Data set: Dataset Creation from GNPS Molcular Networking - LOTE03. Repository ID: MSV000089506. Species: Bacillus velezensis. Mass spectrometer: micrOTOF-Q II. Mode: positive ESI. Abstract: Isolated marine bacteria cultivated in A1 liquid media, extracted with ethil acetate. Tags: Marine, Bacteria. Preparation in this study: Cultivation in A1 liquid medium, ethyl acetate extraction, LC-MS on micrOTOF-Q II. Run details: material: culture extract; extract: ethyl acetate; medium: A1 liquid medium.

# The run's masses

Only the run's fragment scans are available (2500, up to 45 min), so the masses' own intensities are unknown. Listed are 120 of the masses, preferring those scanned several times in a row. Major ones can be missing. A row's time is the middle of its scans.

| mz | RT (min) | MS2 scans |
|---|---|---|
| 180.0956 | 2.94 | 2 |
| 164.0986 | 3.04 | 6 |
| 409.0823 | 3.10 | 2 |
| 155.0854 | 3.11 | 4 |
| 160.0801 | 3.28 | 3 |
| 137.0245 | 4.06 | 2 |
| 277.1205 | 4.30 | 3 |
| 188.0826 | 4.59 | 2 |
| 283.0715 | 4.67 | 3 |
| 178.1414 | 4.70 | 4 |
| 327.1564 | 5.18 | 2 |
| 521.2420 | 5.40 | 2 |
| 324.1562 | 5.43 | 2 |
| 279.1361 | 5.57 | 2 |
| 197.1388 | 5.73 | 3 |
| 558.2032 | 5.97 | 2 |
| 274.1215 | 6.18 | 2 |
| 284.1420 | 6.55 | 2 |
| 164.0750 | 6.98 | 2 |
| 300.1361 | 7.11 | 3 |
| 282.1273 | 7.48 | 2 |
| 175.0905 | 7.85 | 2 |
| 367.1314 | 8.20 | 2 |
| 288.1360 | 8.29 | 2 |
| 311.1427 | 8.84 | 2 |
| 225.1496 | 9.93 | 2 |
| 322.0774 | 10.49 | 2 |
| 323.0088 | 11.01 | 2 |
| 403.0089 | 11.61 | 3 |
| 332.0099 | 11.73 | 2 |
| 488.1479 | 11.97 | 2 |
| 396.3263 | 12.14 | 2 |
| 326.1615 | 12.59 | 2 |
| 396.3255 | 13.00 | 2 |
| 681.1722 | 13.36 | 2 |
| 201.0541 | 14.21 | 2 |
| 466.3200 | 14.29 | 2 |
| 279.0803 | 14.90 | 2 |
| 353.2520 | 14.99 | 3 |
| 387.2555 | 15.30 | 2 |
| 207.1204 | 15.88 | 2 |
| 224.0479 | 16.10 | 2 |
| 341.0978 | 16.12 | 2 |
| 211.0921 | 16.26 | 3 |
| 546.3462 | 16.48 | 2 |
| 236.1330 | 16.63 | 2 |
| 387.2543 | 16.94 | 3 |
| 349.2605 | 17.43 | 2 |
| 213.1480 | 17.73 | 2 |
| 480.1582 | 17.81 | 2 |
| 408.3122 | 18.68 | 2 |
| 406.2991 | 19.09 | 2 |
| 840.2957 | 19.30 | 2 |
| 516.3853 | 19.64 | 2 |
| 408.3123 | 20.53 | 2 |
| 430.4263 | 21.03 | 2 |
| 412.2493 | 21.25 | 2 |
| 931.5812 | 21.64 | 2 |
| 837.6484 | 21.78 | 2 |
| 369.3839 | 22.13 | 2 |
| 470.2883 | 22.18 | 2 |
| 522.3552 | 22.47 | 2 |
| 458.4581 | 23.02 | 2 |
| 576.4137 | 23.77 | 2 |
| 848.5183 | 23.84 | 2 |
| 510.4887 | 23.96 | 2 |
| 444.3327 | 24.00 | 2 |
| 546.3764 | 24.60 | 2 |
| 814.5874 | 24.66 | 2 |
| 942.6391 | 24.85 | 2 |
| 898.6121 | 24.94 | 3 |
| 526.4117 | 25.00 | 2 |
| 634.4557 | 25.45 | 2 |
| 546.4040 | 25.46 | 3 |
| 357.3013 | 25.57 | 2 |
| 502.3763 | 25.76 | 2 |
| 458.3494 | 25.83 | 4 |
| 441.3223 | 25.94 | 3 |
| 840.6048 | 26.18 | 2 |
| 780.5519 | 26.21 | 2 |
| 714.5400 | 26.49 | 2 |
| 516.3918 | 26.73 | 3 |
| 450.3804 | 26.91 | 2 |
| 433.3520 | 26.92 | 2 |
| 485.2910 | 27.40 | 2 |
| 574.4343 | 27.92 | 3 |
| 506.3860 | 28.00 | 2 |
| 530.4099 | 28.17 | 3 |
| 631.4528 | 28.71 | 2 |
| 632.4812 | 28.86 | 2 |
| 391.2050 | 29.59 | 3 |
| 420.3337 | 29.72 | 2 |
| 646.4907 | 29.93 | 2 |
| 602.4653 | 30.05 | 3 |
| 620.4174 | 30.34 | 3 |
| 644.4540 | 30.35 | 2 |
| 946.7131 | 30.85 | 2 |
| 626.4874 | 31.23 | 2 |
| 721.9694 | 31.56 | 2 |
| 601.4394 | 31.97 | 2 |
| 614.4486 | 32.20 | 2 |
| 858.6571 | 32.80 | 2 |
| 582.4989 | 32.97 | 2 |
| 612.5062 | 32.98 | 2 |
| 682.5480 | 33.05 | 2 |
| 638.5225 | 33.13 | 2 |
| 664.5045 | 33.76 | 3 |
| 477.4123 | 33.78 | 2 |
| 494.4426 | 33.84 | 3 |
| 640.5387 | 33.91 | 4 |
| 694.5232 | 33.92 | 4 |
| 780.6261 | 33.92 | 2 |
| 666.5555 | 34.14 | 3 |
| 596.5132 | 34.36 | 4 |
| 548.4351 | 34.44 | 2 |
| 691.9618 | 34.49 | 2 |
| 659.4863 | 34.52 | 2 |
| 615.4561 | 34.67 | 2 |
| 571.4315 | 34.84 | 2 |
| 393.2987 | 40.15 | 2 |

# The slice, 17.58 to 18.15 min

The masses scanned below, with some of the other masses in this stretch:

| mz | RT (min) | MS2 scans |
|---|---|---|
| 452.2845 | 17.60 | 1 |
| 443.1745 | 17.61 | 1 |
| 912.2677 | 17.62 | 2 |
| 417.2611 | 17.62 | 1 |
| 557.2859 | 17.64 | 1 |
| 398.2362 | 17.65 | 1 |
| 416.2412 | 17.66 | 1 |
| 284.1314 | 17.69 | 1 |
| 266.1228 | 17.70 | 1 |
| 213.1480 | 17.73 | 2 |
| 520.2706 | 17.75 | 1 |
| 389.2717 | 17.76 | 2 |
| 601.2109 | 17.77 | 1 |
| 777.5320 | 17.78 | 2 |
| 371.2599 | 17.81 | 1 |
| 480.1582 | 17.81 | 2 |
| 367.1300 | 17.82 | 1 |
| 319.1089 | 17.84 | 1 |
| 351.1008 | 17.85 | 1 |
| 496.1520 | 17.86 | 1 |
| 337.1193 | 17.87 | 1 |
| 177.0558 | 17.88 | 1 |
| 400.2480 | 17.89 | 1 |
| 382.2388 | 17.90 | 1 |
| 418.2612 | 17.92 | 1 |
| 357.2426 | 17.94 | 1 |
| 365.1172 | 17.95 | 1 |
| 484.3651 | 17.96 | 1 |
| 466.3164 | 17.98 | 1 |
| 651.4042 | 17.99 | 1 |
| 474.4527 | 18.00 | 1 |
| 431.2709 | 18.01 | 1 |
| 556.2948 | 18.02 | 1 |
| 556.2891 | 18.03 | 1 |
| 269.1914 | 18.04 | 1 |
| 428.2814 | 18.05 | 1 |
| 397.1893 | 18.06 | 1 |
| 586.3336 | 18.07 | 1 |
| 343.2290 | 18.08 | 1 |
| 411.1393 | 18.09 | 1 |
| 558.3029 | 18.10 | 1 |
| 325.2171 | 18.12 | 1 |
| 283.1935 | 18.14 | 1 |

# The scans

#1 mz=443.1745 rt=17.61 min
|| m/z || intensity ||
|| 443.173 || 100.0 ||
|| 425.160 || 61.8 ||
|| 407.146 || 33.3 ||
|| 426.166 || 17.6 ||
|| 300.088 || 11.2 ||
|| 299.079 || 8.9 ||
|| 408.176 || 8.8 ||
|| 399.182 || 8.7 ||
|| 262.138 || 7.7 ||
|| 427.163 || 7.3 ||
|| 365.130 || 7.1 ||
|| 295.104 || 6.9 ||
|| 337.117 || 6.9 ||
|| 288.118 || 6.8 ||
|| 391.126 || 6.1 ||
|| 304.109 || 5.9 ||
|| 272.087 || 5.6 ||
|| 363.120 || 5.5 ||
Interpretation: Precursor loses H2O to 425.160, CO2 to 399.182. Formula: undetermined. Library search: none.

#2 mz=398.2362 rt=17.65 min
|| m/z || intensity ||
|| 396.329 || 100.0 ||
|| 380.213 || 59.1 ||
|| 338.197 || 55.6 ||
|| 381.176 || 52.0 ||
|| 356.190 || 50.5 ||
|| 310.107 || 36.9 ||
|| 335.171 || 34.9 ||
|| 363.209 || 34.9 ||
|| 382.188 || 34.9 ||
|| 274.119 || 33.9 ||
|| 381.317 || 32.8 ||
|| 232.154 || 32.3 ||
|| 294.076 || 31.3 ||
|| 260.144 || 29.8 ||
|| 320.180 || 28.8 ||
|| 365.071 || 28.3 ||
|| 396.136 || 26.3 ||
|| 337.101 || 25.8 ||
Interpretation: Precursor loses C3H6 to 356.190. Formula: undetermined. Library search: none.

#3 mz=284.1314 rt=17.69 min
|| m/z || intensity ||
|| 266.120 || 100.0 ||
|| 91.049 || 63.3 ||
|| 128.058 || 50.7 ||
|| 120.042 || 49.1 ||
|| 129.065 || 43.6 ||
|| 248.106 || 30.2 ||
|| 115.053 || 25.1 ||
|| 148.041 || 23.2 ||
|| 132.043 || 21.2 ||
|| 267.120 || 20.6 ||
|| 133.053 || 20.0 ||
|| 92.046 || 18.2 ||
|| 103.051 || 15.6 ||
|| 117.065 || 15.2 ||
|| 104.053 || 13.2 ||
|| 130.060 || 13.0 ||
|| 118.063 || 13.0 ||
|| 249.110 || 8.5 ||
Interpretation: Precursor loses H2O to 266.120. By mass alone: 117.065 C4H9N2O2+. Formula: undetermined. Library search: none.

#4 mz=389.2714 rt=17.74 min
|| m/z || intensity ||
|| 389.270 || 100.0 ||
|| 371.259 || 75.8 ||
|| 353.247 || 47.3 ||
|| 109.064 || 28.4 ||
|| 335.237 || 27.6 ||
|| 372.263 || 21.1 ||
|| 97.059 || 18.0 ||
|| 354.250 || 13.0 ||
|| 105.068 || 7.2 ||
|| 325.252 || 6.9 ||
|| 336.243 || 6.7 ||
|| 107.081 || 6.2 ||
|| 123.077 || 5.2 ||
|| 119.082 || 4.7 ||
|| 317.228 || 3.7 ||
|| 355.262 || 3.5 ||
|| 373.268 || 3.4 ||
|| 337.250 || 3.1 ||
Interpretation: Ion C24H37O4+, likely [M+H]+ of C24H36O4; structure open. Confidence 0.77.
Annotated peaks:
  317.228: C24H29+
  325.252: C23H33O+ (loss of CH2O2 + H2O)
  335.237: C24H31O+ (loss of 3 H2O)
  353.247: C24H33O2+ (loss of 2 H2O)
  371.259: C24H35O3+ (loss of H2O)
  389.270: C24H37O4+ (precursor)

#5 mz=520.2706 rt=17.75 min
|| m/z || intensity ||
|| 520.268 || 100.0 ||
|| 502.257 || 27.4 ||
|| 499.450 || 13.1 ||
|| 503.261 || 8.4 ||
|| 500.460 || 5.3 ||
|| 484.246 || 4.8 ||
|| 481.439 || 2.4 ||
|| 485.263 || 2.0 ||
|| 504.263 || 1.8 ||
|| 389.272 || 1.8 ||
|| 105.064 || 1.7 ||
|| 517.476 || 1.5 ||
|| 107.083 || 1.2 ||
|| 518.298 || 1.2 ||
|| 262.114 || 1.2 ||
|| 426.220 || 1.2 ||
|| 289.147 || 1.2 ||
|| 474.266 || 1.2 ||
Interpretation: Precursor loses H2O to 502.257, 2 H2O to 484.246. Formula: undetermined. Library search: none.

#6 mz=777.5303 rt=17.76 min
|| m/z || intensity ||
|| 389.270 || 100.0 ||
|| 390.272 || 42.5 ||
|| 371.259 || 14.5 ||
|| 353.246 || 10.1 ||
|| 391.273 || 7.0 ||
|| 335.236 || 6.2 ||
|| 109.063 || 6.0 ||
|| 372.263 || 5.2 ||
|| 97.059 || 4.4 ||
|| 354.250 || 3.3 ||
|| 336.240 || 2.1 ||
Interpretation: Ion formula probably C48H73O8+. Confidence 0.89.
Annotated peaks:
  335.236: C24H31O+
  353.246: C24H33O2+
  371.259: C24H35O3+
  389.270: C24H37O4+

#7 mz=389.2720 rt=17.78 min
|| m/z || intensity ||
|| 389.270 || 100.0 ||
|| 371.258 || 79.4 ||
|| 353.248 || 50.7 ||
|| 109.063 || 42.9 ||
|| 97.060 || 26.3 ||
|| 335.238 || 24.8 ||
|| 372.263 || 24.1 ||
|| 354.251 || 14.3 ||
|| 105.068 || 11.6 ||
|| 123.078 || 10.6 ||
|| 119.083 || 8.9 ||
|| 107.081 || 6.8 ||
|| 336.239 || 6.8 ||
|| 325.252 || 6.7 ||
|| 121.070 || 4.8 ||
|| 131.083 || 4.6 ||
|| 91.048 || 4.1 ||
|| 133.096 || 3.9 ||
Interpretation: Ion C24H37O4+, likely [M+H]+ of C24H36O4; structure open. Confidence 0.76. Likely class: Steroids and steroid derivatives.
Annotated peaks:
  325.252: C23H33O+ (loss of CH2O2 + H2O)
  335.238: C24H31O+ (loss of 3 H2O)
  353.248: C24H33O2+ (loss of 2 H2O)
  371.258: C24H35O3+ (loss of H2O)
  389.270: C24H37O4+ (precursor)

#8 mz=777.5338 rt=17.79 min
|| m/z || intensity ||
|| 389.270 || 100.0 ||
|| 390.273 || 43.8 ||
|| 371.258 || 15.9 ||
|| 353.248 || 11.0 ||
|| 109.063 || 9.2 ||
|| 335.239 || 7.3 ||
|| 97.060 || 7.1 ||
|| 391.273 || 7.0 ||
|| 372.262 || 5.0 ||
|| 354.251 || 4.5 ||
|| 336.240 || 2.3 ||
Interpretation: Ion formula probably C48H73O8+. Confidence 0.89.
Annotated peaks:
  335.239: C24H31O+
  353.248: C24H33O2+
  371.258: C24H35O3+
  389.270: C24H37O4+

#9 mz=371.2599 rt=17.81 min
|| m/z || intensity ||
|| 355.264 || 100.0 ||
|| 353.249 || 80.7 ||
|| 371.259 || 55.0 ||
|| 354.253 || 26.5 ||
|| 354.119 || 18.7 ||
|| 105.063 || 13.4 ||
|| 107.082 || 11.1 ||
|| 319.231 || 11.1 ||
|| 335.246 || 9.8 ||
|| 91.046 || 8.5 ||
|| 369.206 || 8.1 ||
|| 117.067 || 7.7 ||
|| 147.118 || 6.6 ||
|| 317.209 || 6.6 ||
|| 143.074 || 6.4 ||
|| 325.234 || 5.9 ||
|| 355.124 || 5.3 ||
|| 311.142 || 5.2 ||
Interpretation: Ion formula C24H35O3+; adduct and structure open.

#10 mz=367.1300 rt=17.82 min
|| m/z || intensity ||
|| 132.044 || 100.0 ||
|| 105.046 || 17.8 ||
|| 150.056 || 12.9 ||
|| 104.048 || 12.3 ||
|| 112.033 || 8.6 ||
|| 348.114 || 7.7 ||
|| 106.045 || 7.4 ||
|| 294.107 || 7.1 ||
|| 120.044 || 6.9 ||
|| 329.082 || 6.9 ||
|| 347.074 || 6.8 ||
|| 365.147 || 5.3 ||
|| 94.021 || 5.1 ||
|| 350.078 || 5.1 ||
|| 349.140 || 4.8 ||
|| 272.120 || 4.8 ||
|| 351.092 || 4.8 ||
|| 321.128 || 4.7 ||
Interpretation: Ion formula probably C20H19N2O5+. Confidence 0.59.
Annotated peaks:
  105.046: C6H5N2+
  120.044: C7H6NO+
  132.044: C8H6NO+
  150.056: C8H8NO2+

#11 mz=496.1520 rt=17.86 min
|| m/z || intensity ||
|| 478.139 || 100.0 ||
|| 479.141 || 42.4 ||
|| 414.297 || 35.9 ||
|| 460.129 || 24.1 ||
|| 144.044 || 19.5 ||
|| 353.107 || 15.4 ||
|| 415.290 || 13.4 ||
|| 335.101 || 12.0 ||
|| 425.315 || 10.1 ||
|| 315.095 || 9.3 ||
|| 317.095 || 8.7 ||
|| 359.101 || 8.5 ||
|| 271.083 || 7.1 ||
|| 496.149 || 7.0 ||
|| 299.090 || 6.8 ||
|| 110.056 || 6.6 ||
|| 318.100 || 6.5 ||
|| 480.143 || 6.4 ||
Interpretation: Precursor loses H2O to 478.139, 2 H2O to 460.129. Formula: undetermined. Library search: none.

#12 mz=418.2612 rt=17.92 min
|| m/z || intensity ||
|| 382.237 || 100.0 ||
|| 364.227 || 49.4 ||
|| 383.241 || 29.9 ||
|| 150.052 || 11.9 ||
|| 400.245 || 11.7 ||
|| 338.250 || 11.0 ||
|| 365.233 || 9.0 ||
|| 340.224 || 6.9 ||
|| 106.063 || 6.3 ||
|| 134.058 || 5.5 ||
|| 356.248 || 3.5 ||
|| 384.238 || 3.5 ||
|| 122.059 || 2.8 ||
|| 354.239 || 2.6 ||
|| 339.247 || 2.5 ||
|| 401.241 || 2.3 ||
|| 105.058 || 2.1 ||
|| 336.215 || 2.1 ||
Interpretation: Ion formula probably C24H36NO5+. Confidence 0.64.
Annotated peaks:
  338.250: C23H32NO+ (loss of CH4O4)
  364.227: C24H30NO2+ (loss of 3 H2O)
  382.237: C24H32NO3+ (loss of 2 H2O)

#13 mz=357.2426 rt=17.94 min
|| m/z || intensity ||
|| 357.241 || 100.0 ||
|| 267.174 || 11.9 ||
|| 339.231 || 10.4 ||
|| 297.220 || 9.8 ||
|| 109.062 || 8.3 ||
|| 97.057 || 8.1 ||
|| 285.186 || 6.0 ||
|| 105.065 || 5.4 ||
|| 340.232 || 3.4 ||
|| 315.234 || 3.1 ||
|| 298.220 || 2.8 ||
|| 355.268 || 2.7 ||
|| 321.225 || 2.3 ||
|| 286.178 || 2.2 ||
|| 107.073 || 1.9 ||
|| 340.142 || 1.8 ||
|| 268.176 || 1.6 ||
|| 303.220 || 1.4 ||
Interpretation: Ion formula probably C23H33O3+.

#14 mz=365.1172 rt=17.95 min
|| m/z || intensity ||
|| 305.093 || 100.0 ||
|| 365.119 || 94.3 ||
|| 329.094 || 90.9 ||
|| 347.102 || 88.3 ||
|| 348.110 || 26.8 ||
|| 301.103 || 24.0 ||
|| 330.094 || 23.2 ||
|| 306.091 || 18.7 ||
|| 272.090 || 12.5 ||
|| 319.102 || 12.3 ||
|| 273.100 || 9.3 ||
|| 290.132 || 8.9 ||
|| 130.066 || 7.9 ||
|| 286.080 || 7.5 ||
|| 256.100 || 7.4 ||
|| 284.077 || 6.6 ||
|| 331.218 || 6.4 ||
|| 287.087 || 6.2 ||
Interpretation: Precursor loses 2 H2O to 329.094, C2H4O2 to 305.093. By mass alone: 130.066 C9H8N+. Formula: undetermined. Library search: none.

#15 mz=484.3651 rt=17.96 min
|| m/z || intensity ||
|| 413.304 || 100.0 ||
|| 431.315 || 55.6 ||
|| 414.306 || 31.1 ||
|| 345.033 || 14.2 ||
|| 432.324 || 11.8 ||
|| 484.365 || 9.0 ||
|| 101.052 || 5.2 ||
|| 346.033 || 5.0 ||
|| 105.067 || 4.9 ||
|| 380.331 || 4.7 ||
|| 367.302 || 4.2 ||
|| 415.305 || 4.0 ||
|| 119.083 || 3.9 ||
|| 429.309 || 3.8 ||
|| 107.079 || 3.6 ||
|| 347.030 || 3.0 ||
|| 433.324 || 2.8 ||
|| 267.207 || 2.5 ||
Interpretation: Ion C27H50NO6+, likely [M+NH4]+ of C27H46O6; structure open. Confidence 0.88.
Annotated peaks:
  367.302: C26H39O+
  413.304: C27H41O3+
  431.315: C27H43O4+ (loss of 2 H2O + NH3)
  432.324: C27H44O4+•
  484.365: C27H50NO6+ (precursor)
Chance of each structure for C27H46O6 [M+NH4]+:
  CC(CCC(O)C(C)C(=O)O)C1CCC2C3C(O)CC4CC(O)CCC4(C)C3CC(O)C12C: 29%
  CC(CCCC(C)(O)C(=O)O)C1CCC2C3C(O)CC4CC(O)CCC4(C)C3CC(O)C12C: 9%
  CC(CC(O)CC(C)C1CCC2C3C(O)CC4CC(O)CCC4(C)C3CC(O)C12C)C(=O)O: 8%
  CC(CCCC(C)C1CCC2C3C(O)C(O)C4CC(O)CCC4(C)C3CC(O)C12C)C(=O)O: 7%
  CC(CCCC(CO)C(=O)O)C1CCC2C3C(O)CC4CC(O)CCC4(C)C3CC(O)C12C: 5%
  none of these: 42%

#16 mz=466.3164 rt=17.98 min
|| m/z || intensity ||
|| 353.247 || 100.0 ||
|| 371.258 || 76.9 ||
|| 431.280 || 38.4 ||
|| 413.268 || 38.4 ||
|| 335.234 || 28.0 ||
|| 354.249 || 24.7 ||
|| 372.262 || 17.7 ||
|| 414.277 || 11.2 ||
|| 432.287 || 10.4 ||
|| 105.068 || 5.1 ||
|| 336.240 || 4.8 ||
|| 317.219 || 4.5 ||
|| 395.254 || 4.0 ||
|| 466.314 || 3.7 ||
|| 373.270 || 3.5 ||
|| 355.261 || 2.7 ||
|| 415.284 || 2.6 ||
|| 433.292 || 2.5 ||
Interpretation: Ion C26H44NO6+, likely [M+NH4]+ of C26H40O6; structure open. Confidence 0.97.
Annotated peaks:
  353.247: C24H33O2+
  371.258: C24H35O3+
  413.268: C26H37O4+ (loss of 2 H2O + NH3)
  414.277: C26H38O4+•
  431.280: C26H39O5+ (loss of H2O + NH3)
  432.287: C26H40O5+•
  466.314: C26H44NO6+ (precursor)

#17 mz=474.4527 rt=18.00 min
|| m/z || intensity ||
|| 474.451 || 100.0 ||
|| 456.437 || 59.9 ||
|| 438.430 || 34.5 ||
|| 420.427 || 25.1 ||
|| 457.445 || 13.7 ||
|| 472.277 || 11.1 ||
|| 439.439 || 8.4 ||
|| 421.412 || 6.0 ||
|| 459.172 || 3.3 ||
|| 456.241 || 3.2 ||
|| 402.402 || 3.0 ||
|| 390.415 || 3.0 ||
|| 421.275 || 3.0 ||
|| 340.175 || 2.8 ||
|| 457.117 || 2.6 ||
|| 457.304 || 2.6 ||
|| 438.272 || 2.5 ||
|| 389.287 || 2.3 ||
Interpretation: Ion formula probably C28H60NO4+.

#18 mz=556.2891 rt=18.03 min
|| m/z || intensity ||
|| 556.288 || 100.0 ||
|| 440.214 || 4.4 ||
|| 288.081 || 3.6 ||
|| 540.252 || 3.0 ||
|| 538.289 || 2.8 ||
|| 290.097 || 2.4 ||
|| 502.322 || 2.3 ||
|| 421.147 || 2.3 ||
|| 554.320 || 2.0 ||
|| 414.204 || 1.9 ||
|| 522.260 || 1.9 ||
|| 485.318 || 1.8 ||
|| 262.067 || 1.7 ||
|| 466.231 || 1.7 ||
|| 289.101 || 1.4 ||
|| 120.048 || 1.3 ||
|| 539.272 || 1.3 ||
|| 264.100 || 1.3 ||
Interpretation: Formula: undetermined. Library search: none.

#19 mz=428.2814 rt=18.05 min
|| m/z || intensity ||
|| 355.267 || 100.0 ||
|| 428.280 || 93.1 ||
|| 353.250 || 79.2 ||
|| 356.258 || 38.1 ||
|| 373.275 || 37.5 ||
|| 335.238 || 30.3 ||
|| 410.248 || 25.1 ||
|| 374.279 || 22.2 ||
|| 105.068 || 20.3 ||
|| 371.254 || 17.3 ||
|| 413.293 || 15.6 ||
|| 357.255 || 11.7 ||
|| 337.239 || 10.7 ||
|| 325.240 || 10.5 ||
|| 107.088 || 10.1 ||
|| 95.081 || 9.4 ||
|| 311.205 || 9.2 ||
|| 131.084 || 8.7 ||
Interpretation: Ion formula probably C26H38NO4+. Confidence 0.61.
Annotated peaks:
  335.238: C24H31O+ (loss of C2H7NO3)
  337.239: C20H33O4+ (loss of C6H5N)
  353.250: C24H33O2+ (loss of C2H5NO2)
  356.258: C23H34NO2+ (loss of C3H4O2)
  373.275: C24H37O3+ (loss of C2HNO)
  374.279: C24H38O3+•
  410.248: C26H34O4+•

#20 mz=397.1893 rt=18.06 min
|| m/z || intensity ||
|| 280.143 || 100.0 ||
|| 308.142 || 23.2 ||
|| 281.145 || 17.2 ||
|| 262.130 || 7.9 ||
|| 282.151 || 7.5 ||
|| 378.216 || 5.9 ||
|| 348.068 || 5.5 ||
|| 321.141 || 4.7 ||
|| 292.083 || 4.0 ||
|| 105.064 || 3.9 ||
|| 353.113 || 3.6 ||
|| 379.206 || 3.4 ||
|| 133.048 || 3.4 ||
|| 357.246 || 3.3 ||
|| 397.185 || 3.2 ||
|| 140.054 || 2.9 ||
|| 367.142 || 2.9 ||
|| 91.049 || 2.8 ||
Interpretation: [M+H]+ of C21H24N4O4; a weak lead is CC(C)CC(NC(=O)c1cc2c(cn1)[nH]c1ccccc12)C(=O)NC(C)C(=O)O or something close to it. Confidence 0.51.
Annotated peaks:
  280.143: C17H18N3O+ (loss of C4H7NO3)
  397.185: C21H25N4O4+ (precursor)
Chance of each structure for C21H24N4O4 [M+H]+:
  CC(C)CC(NC(=O)c1cc2c(cn1)[nH]c1ccccc12)C(=O)NC(C)C(=O)O: 17%
  CCC(C)C(NC(=O)c1cc2c(cn1)[nH]c1ccccc12)C(=O)NC(C)C(=O)O: 11%
  none of these: 72%

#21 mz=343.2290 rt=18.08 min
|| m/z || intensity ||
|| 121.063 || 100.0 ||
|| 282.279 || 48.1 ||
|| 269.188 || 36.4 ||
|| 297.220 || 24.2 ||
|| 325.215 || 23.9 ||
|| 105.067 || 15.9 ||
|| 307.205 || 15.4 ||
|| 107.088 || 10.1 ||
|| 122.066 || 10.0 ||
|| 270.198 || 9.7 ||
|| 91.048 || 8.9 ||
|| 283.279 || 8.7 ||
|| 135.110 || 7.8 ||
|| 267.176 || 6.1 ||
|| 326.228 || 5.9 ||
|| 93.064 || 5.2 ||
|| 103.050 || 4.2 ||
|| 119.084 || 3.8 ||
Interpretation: Ion C22H31O3+, likely [M+H]+ of C22H30O3; structure open. Some main peaks are unassigned, so the spectrum may be mixed.

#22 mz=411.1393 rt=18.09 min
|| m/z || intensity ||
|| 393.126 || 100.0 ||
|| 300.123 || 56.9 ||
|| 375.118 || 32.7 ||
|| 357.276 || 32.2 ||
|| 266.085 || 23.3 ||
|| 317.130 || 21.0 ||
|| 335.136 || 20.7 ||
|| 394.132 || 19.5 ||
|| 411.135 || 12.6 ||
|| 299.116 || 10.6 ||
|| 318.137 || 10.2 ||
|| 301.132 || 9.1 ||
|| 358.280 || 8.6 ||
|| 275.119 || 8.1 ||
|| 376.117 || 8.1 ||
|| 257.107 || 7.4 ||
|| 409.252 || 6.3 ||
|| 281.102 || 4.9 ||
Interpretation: Precursor loses H2O to 393.126, 2 H2O to 375.118. Candidate ion formulas, none certain: C19H21F2N2O6+ 0.09. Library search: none.

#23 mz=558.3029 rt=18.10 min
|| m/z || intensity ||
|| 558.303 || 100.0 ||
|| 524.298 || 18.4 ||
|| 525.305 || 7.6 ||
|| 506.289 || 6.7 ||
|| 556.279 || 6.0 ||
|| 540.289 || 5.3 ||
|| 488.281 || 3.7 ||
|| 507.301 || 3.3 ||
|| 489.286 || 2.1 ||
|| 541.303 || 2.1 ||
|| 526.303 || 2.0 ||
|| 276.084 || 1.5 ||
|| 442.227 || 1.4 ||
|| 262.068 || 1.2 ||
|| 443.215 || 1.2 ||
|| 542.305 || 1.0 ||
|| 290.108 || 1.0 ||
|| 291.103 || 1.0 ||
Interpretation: Precursor loses H2O to 540.289. Candidate ion formulas, none certain: C28H49NO6PS+ 0.13; C22H50NNaO11P+ 0.09. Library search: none.

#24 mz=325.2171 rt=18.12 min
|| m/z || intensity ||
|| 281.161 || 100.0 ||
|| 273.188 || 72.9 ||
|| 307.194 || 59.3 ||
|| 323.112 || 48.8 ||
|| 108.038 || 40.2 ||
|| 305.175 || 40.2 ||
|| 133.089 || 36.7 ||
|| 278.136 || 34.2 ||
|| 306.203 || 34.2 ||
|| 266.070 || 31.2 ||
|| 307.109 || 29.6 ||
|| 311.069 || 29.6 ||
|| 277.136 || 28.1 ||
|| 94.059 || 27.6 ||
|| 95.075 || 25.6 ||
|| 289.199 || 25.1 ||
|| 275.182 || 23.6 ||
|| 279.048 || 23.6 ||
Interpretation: Ion formula probably C22H29O2+. Another ion of the same compound would help confirm this. Some main peaks are unassigned, so the spectrum may be mixed.

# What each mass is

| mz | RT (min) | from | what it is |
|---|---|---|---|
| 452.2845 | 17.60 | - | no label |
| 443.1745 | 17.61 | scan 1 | no label |
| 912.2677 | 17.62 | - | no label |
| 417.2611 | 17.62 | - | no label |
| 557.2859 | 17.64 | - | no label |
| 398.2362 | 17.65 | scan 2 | no label |
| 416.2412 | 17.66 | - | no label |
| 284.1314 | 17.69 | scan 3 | no label |
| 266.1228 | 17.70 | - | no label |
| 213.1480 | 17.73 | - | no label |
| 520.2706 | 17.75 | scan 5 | no label |
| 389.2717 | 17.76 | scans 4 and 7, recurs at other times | probably C24H36O4 [M+H]+ (perhaps background, or a peak's tail) |
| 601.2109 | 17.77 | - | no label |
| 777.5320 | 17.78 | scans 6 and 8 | tentatively C48H73O8+ |
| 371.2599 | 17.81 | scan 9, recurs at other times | probably C24H35O3+ (perhaps background, or a peak's tail) |
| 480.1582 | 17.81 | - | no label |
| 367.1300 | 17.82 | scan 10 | tentatively C20H19N2O5+ |
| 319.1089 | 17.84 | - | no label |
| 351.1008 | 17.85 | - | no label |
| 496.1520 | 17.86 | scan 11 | no label |
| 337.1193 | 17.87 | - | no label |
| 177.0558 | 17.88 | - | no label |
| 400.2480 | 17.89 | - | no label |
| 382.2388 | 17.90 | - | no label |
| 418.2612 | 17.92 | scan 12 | tentatively C24H36NO5+ |
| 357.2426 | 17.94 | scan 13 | tentatively C23H33O3+ |
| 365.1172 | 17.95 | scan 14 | no label |
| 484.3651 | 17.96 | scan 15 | probably C27H46O6 [M+NH4]+ |
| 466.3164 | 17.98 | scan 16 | probably C26H40O6 [M+NH4]+ |
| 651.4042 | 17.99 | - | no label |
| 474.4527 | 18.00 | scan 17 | tentatively C28H60NO4+ |
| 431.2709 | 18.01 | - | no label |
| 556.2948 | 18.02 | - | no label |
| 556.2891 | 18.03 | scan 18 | no label |
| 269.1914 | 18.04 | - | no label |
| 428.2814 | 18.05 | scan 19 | tentatively C26H38NO4+ |
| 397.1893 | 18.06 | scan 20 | tentatively CC(C)CC(NC(=O)c1cc2c(cn1)[nH]c1ccccc12)C(=O)NC(C)C(=O)O or an isomer, C21H24N4O4 [M+H]+ |
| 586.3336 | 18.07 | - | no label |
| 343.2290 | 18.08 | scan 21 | probably C22H30O3 [M+H]+ (the spectrum may be mixed) |
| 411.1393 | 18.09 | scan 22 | no label |
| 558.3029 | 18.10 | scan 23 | no label |
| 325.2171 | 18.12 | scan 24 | tentatively C22H29O2+ (the spectrum may be mixed) |
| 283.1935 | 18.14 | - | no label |